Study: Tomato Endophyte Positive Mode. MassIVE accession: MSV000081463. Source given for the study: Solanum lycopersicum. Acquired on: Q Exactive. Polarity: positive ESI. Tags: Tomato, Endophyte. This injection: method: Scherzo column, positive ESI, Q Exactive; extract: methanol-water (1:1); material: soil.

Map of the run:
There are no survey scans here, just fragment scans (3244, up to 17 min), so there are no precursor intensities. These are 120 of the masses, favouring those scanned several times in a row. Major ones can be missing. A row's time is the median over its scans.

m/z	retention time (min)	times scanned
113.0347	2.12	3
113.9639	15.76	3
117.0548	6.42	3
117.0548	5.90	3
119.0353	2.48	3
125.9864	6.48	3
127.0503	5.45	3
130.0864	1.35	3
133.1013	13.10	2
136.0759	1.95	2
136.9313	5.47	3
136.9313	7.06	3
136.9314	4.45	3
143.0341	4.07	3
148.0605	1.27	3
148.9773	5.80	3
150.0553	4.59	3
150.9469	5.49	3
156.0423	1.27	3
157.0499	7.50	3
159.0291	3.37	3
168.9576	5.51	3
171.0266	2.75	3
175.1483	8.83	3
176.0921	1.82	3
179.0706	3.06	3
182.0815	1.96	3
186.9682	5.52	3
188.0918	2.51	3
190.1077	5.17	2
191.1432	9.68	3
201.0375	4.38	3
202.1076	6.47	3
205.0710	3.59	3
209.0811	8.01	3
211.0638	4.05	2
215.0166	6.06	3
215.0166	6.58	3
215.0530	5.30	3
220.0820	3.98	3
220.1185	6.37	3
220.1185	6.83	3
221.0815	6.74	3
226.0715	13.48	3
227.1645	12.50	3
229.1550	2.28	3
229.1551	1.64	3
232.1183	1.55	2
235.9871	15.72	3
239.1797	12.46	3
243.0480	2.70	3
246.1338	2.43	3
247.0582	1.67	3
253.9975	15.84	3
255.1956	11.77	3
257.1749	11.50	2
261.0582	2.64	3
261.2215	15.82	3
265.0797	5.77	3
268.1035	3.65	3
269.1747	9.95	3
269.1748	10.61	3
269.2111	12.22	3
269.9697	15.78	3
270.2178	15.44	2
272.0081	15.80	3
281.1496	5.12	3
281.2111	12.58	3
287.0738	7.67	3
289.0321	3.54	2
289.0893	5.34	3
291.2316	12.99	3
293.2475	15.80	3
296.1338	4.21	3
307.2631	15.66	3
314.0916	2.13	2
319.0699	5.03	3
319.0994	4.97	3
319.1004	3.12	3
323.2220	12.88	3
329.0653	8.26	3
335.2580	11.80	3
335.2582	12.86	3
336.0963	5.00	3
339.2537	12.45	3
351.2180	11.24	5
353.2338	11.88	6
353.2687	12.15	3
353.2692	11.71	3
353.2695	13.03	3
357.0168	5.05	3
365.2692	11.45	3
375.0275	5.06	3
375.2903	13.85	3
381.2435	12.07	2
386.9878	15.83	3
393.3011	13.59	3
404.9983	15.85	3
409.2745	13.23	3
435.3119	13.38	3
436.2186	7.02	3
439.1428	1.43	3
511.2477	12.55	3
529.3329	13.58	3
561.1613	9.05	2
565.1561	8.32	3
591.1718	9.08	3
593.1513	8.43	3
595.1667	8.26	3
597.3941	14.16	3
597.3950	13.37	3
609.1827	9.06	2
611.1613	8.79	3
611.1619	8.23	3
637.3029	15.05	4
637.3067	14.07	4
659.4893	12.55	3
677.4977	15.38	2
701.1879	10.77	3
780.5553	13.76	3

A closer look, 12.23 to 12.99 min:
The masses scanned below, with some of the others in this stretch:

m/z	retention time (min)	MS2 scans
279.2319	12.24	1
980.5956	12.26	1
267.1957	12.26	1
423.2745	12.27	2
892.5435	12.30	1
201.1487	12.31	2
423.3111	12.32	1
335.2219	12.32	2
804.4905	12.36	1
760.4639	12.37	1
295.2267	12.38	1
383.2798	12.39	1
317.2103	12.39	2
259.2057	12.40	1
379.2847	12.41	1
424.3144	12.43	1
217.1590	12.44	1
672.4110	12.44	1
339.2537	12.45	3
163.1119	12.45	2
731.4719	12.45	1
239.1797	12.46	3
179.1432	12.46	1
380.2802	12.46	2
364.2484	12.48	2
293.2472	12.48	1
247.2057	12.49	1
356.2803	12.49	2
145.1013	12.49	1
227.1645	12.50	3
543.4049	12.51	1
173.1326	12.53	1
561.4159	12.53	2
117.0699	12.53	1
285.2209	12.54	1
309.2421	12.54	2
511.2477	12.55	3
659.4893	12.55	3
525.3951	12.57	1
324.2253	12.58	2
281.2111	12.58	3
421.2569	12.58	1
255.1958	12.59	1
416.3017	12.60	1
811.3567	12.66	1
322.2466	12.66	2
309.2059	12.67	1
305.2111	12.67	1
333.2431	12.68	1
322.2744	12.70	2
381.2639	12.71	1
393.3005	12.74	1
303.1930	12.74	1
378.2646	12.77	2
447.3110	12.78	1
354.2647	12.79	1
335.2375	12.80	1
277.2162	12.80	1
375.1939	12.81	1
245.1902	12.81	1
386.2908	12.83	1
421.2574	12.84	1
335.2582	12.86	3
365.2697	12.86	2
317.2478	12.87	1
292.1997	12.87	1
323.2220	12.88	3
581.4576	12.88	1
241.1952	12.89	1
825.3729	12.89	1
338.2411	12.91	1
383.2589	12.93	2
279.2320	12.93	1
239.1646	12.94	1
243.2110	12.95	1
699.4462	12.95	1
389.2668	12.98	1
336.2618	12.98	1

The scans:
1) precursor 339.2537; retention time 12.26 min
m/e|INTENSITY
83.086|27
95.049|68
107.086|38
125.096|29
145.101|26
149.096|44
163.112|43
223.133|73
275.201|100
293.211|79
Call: C20H35O4+; most likely C20H34O4 as [M+H]+. No structure assigned. Estimated probability 0.85.
Fragment ions:
  293.211: C18H29O3+ loss of C2H6O
  275.201: C18H27O2+
  223.133: C13H19O3+
  163.112: C11H15O+
  149.096: C10H13O+
  145.101: C11H13+
  125.096: C8H13O+
  107.086: C8H11+
  95.049: C6H7O+
  83.086: C6H11+

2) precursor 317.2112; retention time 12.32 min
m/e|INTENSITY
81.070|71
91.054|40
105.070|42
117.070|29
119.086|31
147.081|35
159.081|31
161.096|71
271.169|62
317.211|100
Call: The ion is C20H29O3+. Estimated probability 0.98.
Fragment ions:
  317.211: C20H29O3+ precursor
  271.169: C18H23O2+ loss of C2H6O
  161.096: C11H13O+
  159.081: C11H11O+
  147.081: C10H11O+
  119.086: C9H11+
  117.070: C9H9+
  105.070: C8H9+
  91.054: C7H7+
  81.070: C6H9+

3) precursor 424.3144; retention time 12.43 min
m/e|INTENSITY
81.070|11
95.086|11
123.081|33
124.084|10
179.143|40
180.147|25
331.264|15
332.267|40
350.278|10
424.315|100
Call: Small ions: 123.081 C8H11O+, 95.086 C7H11+, 81.070 C6H9+.

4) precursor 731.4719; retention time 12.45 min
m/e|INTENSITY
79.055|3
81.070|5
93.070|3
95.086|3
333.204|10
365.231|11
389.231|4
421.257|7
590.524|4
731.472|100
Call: Best ion formula, uncertain: C40H68NaO10+. Estimated probability 0.57.
Fragment ions:
  731.472: C40H68NaO10+ precursor
  421.257: C22H38NaO6+
  389.231: C21H34NaO5+
  365.231: C19H34NaO5+
  333.204: C18H30NaO4+
  95.086: C7H11+
  93.070: C7H9+
  81.070: C6H9+
  79.055: C6H7+

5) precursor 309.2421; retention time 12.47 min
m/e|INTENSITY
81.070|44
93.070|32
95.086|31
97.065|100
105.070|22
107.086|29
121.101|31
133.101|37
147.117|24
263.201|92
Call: Level 3: related to FA 18:3 ethyl ester, with +O -CH2 (+1.9793 Da). (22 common, 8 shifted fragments) Ion C19H33O3+, neutral C19H32O3. The formula is firmer than the structure.
Fragment ions:
  263.201: C17H27O2+ loss of C2H6O
  147.117: C11H15+
  133.101: C10H13+
  121.101: C9H13+
  107.086: C8H11+
  105.070: C8H9+
  97.065: C6H9O+
  95.086: C7H11+
  93.070: C7H9+
  81.070: C6H9+

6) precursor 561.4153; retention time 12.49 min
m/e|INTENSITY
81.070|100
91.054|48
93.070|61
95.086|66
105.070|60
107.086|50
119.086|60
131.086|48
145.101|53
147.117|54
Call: Best ion formula, uncertain: C34H57O6+. Estimated probability 0.81.
Fragment ions:
  147.117: C11H15+
  145.101: C11H13+
  131.086: C10H11+
  119.086: C9H11+
  107.086: C8H11+
  105.070: C8H9+
  95.086: C7H11+
  93.070: C7H9+
  91.054: C7H7+
  81.070: C6H9+

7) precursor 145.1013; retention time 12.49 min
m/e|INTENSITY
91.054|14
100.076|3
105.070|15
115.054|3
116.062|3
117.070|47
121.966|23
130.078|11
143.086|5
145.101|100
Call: The ion is C11H13+. Estimated probability 1.00.
Fragment ions:
  145.101: C11H13+ precursor
  130.078: C10H10+•
  117.070: C9H9+ loss of C2H4
  115.054: C9H7+ loss of C2H6
  105.070: C8H9+ loss of C3H4
  91.054: C7H7+ loss of C4H6

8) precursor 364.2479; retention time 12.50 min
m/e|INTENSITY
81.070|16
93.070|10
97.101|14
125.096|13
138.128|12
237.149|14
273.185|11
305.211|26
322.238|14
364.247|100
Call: The ion is C21H34NO4+. Estimated probability 0.96.
Fragment ions:
  364.247: C21H34NO4+ precursor
  322.238: C19H32NO3+ loss of C2H2O
  305.211: C19H29O3+ loss of C2H5NO
  273.185: C18H25O2+ loss of C3H9NO2
  237.149: C14H21O3+
  138.128: C9H16N+
  125.096: C8H13O+
  97.101: C7H13+
  93.070: C7H9+
  81.070: C6H9+

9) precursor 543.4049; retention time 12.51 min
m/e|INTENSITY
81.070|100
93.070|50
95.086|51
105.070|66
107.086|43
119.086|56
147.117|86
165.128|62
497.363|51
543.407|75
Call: The ion is C34H55O5+. Estimated probability 0.98.
Fragment ions:
  543.407: C34H55O5+ precursor
  497.363: C32H49O4+ loss of C2H6O
  165.128: C11H17O+
  147.117: C11H15+
  119.086: C9H11+
  107.086: C8H11+
  105.070: C8H9+
  95.086: C7H11+
  93.070: C7H9+
  81.070: C6H9+

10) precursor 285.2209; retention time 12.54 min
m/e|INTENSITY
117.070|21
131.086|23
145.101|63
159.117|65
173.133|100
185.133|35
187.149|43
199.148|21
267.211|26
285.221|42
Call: The ion is C20H29O+. Estimated probability 1.00. Class: Prenol lipids.
Fragment ions:
  285.221: C20H29O+ precursor
  267.211: C20H27+ loss of H2O
  199.148: C15H19+ loss of C5H10O
  187.149: C14H19+ loss of C6H10O
  185.133: C14H17+
  173.133: C13H17+
  159.117: C12H15+
  145.101: C11H13+
  131.086: C10H11+
  117.070: C9H9+

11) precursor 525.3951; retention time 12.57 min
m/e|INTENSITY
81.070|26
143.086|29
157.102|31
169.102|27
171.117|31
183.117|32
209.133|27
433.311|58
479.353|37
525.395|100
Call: Best ion formula, uncertain: C34H53O4+. Estimated probability 0.78.
Fragment ions:
  525.395: C34H53O4+ precursor
  479.353: C32H47O3+ loss of C2H6O
  209.133: C16H17+
  183.117: C14H15+
  171.117: C13H15+
  169.102: C13H13+
  157.102: C12H13+
  143.086: C11H11+
  81.070: C6H9+

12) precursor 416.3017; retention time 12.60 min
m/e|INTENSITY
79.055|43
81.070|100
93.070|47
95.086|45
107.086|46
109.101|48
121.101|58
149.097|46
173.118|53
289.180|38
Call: C22H42NO6+; most likely C22H38O6 as [M+NH4]+. No structure assigned. This ion alone may not settle the call. Estimated probability 0.90.
Fragment ions:
  173.118: C9H17O3+
  149.097: C10H13O+
  121.101: C9H13+
  109.101: C8H13+
  107.086: C8H11+
  95.086: C7H11+
  93.070: C7H9+
  81.070: C6H9+
  79.055: C6H7+

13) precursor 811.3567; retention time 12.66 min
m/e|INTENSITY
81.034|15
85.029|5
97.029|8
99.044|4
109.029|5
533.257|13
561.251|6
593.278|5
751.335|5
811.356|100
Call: Losses from the precursor: C2H4O2 to 751.335. Small ions: 109.029 C6H5O2+, 99.044 C5H7O2+, 97.029 C5H5O2+, 85.029 C4H5O2+, 81.034 C5H5O+.

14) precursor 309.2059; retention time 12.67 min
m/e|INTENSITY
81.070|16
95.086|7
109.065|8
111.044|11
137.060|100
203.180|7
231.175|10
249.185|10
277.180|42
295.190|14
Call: The ion is C18H29O4+. Estimated probability 0.98.
Fragment ions:
  295.190: C17H27O4+ loss of CH2
  277.180: C17H25O3+ loss of CH4O
  249.185: C16H25O2+ loss of C2H4O2
  231.175: C16H23O+ loss of C2H6O3
  203.180: C15H23+
  137.060: C8H9O2+
  111.044: C6H7O2+
  109.065: C7H9O+
  95.086: C7H11+
  81.070: C6H9+

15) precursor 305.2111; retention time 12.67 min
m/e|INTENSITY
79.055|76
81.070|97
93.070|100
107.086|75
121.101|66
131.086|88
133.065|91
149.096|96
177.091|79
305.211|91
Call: Level 3: related to the [M+H-H2O]+ ion of FA 18:4+1O, CCC=CCC1C(=O)C=CC1CCCCCCCC(=O)O, with +CH2O (+30.0106 Da). 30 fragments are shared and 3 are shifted. Ion formula C19H29O3+. The scaffold is a hypothesis.
Fragment ions:
  305.211: C19H29O3+ precursor
  177.091: C11H13O2+
  149.096: C10H13O+
  133.065: C9H9O+
  131.086: C10H11+
  121.101: C9H13+
  107.086: C8H11+
  93.070: C7H9+
  81.070: C6H9+
  79.055: C6H7+

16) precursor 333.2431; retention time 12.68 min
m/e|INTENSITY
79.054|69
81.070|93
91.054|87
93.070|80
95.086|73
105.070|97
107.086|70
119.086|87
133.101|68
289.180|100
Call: The ion is C21H33O3+. Estimated probability 0.99.
Fragment ions:
  289.180: C18H25O3+ loss of C3H8
  133.101: C10H13+
  119.086: C9H11+
  107.086: C8H11+
  105.070: C8H9+
  95.086: C7H11+
  93.070: C7H9+
  91.054: C7H7+
  81.070: C6H9+
  79.054: C6H7+

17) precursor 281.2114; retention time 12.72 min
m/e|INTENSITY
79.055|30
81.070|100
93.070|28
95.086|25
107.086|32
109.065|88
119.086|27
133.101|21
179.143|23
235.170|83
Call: C17H29O3+; most likely C17H28O3 as [M+H]+. No structure assigned. Estimated probability 0.89.
Fragment ions:
  235.170: C15H23O2+ loss of C2H6O
  179.143: C12H19O+
  133.101: C10H13+
  119.086: C9H11+
  109.065: C7H9O+
  107.086: C8H11+
  95.086: C7H11+
  93.070: C7H9+
  81.070: C6H9+
  79.055: C6H7+

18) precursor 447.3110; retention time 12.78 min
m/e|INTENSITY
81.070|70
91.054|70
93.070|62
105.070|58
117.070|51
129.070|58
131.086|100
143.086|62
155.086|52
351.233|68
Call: The ion is C27H43O5+. Estimated probability 0.97.
Fragment ions:
  351.233: C24H31O2+
  155.086: C12H11+
  143.086: C11H11+
  131.086: C10H11+
  129.070: C10H9+
  117.070: C9H9+
  105.070: C8H9+
  93.070: C7H9+
  91.054: C7H7+
  81.070: C6H9+

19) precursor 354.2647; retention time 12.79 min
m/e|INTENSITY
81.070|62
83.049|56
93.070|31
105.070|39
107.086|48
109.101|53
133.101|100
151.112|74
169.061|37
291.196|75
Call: C20H36NO4+; most likely C20H32O4 as [M+NH4]+. No structure assigned. Estimated probability 0.91. Class: Fatty Acyls.
Fragment ions:
  291.196: C18H27O3+
  151.112: C10H15O+
  133.101: C10H13+
  109.101: C8H13+
  107.086: C8H11+
  105.070: C8H9+
  93.070: C7H9+
  83.049: C5H7O+
  81.070: C6H9+

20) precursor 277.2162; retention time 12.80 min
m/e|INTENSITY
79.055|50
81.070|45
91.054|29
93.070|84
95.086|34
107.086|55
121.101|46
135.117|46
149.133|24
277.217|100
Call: The ion is C18H29O2+. Estimated probability 1.00.
Fragment ions:
  277.217: C18H29O2+ precursor
  149.133: C11H17+
  135.117: C10H15+
  121.101: C9H13+
  107.086: C8H11+
  95.086: C7H11+
  93.070: C7H9+
  91.054: C7H7+
  81.070: C6H9+
  79.055: C6H7+

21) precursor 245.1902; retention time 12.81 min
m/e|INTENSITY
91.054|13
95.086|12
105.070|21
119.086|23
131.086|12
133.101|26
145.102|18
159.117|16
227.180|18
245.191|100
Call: Level 3: related to the [M+H-H2O]+ ion of FA 18:4+1O, CCC=CCC1C(=O)C=CC1CCCCCCCC(=O)O, with -CH2O (-30.0106 Da). 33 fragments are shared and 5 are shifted. Ion formula C17H25O+. Treat the relationship as a lead only.
Fragment ions:
  245.191: C17H25O+ precursor
  227.180: C17H23+ loss of H2O
  159.117: C12H15+ loss of C5H10O
  145.102: C11H13+
  133.101: C10H13+
  131.086: C10H11+
  119.086: C9H11+
  105.070: C8H9+
  95.086: C7H11+
  91.054: C7H7+

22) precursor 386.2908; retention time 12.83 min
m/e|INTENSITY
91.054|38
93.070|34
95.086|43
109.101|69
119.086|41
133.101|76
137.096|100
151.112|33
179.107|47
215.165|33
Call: The ion is C21H40NO5+. Estimated probability 0.98.
Fragment ions:
  215.165: C12H23O3+
  179.107: C11H15O2+
  151.112: C10H15O+
  137.096: C9H13O+
  133.101: C10H13+
  119.086: C9H11+
  109.101: C8H13+
  95.086: C7H11+
  93.070: C7H9+
  91.054: C7H7+

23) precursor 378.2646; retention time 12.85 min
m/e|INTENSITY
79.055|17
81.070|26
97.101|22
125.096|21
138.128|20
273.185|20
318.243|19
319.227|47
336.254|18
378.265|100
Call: The ion is C22H36NO4+. Estimated probability 0.98.
Fragment ions:
  378.265: C22H36NO4+ precursor
  336.254: C20H34NO3+ loss of C2H2O
  319.227: C20H31O3+ loss of C2H5NO
  318.243: C20H32NO2+ loss of C2H4O2
  273.185: C18H25O2+
  138.128: C9H16N+
  125.096: C8H13O+
  97.101: C7H13+
  81.070: C6H9+
  79.055: C6H7+

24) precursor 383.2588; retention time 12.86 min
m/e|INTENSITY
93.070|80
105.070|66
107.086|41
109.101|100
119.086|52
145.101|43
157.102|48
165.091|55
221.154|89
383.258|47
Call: The ion is C25H35O3+. Estimated probability 1.00.
Fragment ions:
  383.258: C25H35O3+ precursor
  221.154: C14H21O2+
  165.091: C10H13O2+
  157.102: C12H13+
  145.101: C11H13+
  119.086: C9H11+
  109.101: C8H13+
  107.086: C8H11+
  105.070: C8H9+
  93.070: C7H9+

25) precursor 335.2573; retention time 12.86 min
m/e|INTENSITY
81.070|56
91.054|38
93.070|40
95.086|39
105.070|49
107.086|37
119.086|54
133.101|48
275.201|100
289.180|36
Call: The ion is C21H35O3+. Estimated probability 0.99.
Fragment ions:
  275.201: C18H27O2+ loss of C3H8O
  133.101: C10H13+
  119.086: C9H11+
  107.086: C8H11+
  105.070: C8H9+
  95.086: C7H11+
  93.070: C7H9+
  91.054: C7H7+
  81.070: C6H9+

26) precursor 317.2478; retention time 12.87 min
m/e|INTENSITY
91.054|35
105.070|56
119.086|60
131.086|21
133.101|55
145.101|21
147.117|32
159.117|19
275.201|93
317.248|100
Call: The ion is C21H33O2+. This ion alone may not settle the call. Estimated probability 0.96.
Fragment ions:
  317.248: C21H33O2+ precursor
  275.201: C18H27O2+ loss of C3H6
  159.117: C12H15+
  147.117: C11H15+
  145.101: C11H13+
  133.101: C10H13+
  131.086: C10H11+
  119.086: C9H11+
  105.070: C8H9+
  91.054: C7H7+

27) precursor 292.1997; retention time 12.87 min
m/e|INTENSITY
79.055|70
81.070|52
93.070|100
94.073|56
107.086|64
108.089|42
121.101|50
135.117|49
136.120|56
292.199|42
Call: The ion is C18H27O3+. The selected precursor is its M+1 isotope peak. Estimated probability 0.97.

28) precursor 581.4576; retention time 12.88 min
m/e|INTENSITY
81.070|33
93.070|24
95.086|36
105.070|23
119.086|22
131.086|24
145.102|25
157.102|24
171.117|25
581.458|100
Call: The ion is C38H61O4+. Estimated probability 0.93.
Fragment ions:
  581.458: C38H61O4+ precursor
  171.117: C13H15+
  157.102: C12H13+
  145.102: C11H13+
  131.086: C10H11+
  119.086: C9H11+
  105.070: C8H9+
  95.086: C7H11+
  93.070: C7H9+
  81.070: C6H9+

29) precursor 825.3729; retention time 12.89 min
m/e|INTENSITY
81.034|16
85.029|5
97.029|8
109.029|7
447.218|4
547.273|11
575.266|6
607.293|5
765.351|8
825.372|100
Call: Losses from the precursor: C2H4O2 to 765.351. Small ions: 109.029 C6H5O2+, 97.029 C5H5O2+, 85.029 C4H5O2+, 81.034 C5H5O+.

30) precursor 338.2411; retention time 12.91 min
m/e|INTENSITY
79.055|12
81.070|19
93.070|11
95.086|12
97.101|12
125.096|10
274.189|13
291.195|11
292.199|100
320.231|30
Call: The ion is C20H33O4+. The selected precursor is its M+1 isotope peak.

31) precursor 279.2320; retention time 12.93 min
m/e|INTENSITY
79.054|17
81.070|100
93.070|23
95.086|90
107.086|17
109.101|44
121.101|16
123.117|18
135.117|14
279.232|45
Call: [M+H]+ of FA 18:3, C18H30O2; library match, given at the level the spectrum supports.
Fragment ions:
  279.232: C18H31O2+ precursor
  135.117: C10H15+
  123.117: C9H15+
  121.101: C9H13+
  109.101: C8H13+
  107.086: C8H11+
  95.086: C7H11+
  93.070: C7H9+
  81.070: C6H9+
  79.054: C6H7+

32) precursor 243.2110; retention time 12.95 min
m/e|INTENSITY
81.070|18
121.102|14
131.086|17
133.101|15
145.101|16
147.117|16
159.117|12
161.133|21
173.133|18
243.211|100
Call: Appears at about the same time as scan 31, and the two masses fit one molecule, C18H30O2, as [M+H]+ there and [M+H-2H2O]+ here. The ion is then C18H27+.
Fragment ions:
  243.211: C18H27+ precursor
  173.133: C13H17+ loss of C5H10
  161.133: C12H17+ loss of C6H10
  159.117: C12H15+ loss of C6H12
  147.117: C11H15+ loss of C7H12
  145.101: C11H13+ loss of C7H14
  133.101: C10H13+
  131.086: C10H11+
  121.102: C9H13+
  81.070: C6H9+

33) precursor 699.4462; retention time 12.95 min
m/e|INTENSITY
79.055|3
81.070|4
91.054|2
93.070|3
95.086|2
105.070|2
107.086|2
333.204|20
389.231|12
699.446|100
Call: Best ion formula, uncertain: C39H64NaO9+. Estimated probability 0.51.
Fragment ions:
  699.446: C39H64NaO9+ precursor
  389.231: C21H34NaO5+
  333.204: C18H30NaO4+
  107.086: C8H11+
  105.070: C8H9+
  95.086: C7H11+
  93.070: C7H9+
  91.054: C7H7+
  81.070: C6H9+
  79.055: C6H7+

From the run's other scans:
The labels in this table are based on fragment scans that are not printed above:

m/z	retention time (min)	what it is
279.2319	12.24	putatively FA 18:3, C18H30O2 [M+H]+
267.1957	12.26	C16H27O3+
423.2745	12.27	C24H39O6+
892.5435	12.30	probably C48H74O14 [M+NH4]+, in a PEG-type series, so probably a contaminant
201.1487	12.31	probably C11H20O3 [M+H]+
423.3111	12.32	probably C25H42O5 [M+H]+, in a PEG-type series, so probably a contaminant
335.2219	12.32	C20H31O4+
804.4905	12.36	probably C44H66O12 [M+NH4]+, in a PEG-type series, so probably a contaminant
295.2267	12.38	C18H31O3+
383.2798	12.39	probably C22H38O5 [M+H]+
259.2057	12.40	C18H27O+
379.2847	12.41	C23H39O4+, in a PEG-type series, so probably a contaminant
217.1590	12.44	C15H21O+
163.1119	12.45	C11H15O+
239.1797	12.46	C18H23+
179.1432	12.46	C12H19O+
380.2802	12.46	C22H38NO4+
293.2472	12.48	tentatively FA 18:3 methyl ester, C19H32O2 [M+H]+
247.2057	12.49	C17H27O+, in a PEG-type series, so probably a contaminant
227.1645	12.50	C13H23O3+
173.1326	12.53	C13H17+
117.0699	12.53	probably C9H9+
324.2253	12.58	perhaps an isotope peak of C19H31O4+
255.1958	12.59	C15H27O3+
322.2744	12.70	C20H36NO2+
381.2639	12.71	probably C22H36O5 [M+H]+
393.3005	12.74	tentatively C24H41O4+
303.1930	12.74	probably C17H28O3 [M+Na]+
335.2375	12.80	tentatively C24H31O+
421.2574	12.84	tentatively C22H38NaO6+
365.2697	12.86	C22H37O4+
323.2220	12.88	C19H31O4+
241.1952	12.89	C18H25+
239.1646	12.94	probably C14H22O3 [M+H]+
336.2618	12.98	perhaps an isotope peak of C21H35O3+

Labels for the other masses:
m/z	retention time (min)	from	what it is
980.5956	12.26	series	probably an ethoxylated polymer, in a series with steps of C2H4O
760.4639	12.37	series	probably an ethoxylated polymer, in a series with steps of C2H4O
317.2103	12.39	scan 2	C20H29O3+
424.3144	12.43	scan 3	not assigned
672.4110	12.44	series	probably an ethoxylated polymer, in a series with steps of C2H4O
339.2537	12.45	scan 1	probably C20H34O4 [M+H]+
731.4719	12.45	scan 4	tentatively C40H68NaO10+
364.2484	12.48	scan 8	C21H34NO4+
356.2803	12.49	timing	probably [M+NH4]+ of the molecule that gives 339.2537 (C20H34O4)
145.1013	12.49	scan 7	C11H13+
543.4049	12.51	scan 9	C34H55O5+
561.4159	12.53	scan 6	tentatively C34H57O6+
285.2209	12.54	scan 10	C20H29O+
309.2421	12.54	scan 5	C19H33O3+
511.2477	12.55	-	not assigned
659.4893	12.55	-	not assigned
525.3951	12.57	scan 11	tentatively C34H53O4+
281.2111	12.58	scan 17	probably C17H28O3 [M+H]+
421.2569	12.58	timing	probably [M+Na]+ of the molecule that gives 416.3017 (C22H38O6)
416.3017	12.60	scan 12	probably C22H38O6 [M+NH4]+
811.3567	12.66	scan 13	not assigned
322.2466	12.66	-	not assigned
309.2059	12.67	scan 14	C18H29O4+
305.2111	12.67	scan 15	C19H29O3+
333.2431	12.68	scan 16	C21H33O3+
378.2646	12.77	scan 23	C22H36NO4+
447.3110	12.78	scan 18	C27H43O5+
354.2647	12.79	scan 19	probably C20H32O4 [M+NH4]+
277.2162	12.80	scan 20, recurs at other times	C18H29O2+ (perhaps background, or a peak's tail)
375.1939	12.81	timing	probably [M+K]+ of the molecule that gives 354.2647 (C20H32O4)
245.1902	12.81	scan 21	C17H25O+
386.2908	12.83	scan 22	C21H40NO5+
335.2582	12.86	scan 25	C21H35O3+, in a PEG-type series, so probably a contaminant
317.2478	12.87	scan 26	probably C21H33O2+
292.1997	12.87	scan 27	perhaps an isotope peak of C18H27O3+
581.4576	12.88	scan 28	C38H61O4+
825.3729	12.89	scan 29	not assigned
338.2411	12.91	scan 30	perhaps an isotope peak of C20H33O4+
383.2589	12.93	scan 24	C25H35O3+
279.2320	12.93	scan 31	putatively FA 18:3, C18H30O2 [M+H]+
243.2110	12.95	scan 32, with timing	probably [M+H-2H2O]+ of the molecule that gives 279.2320 (putatively FA 18:3)
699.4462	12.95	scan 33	tentatively C39H64NaO9+
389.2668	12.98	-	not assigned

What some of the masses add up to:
- At 12.45 min, 2 masses probably come from one molecule, C20H34O4: 339.2537 [M+H]+ and 356.2803 [M+NH4]+.
- At 12.60 min, 2 masses probably come from one molecule, C22H38O6: 416.3017 [M+NH4]+ and 421.2569 [M+Na]+.
- At 12.79 min, 2 masses probably come from one molecule, C20H32O4: 354.2647 [M+NH4]+ and 375.1939 [M+K]+.
- At 12.93 min, 2 masses probably come from one molecule, putatively FA 18:3 (C18H30O2): 279.2320 [M+H]+ and 243.2110 [M+H-2H2O]+.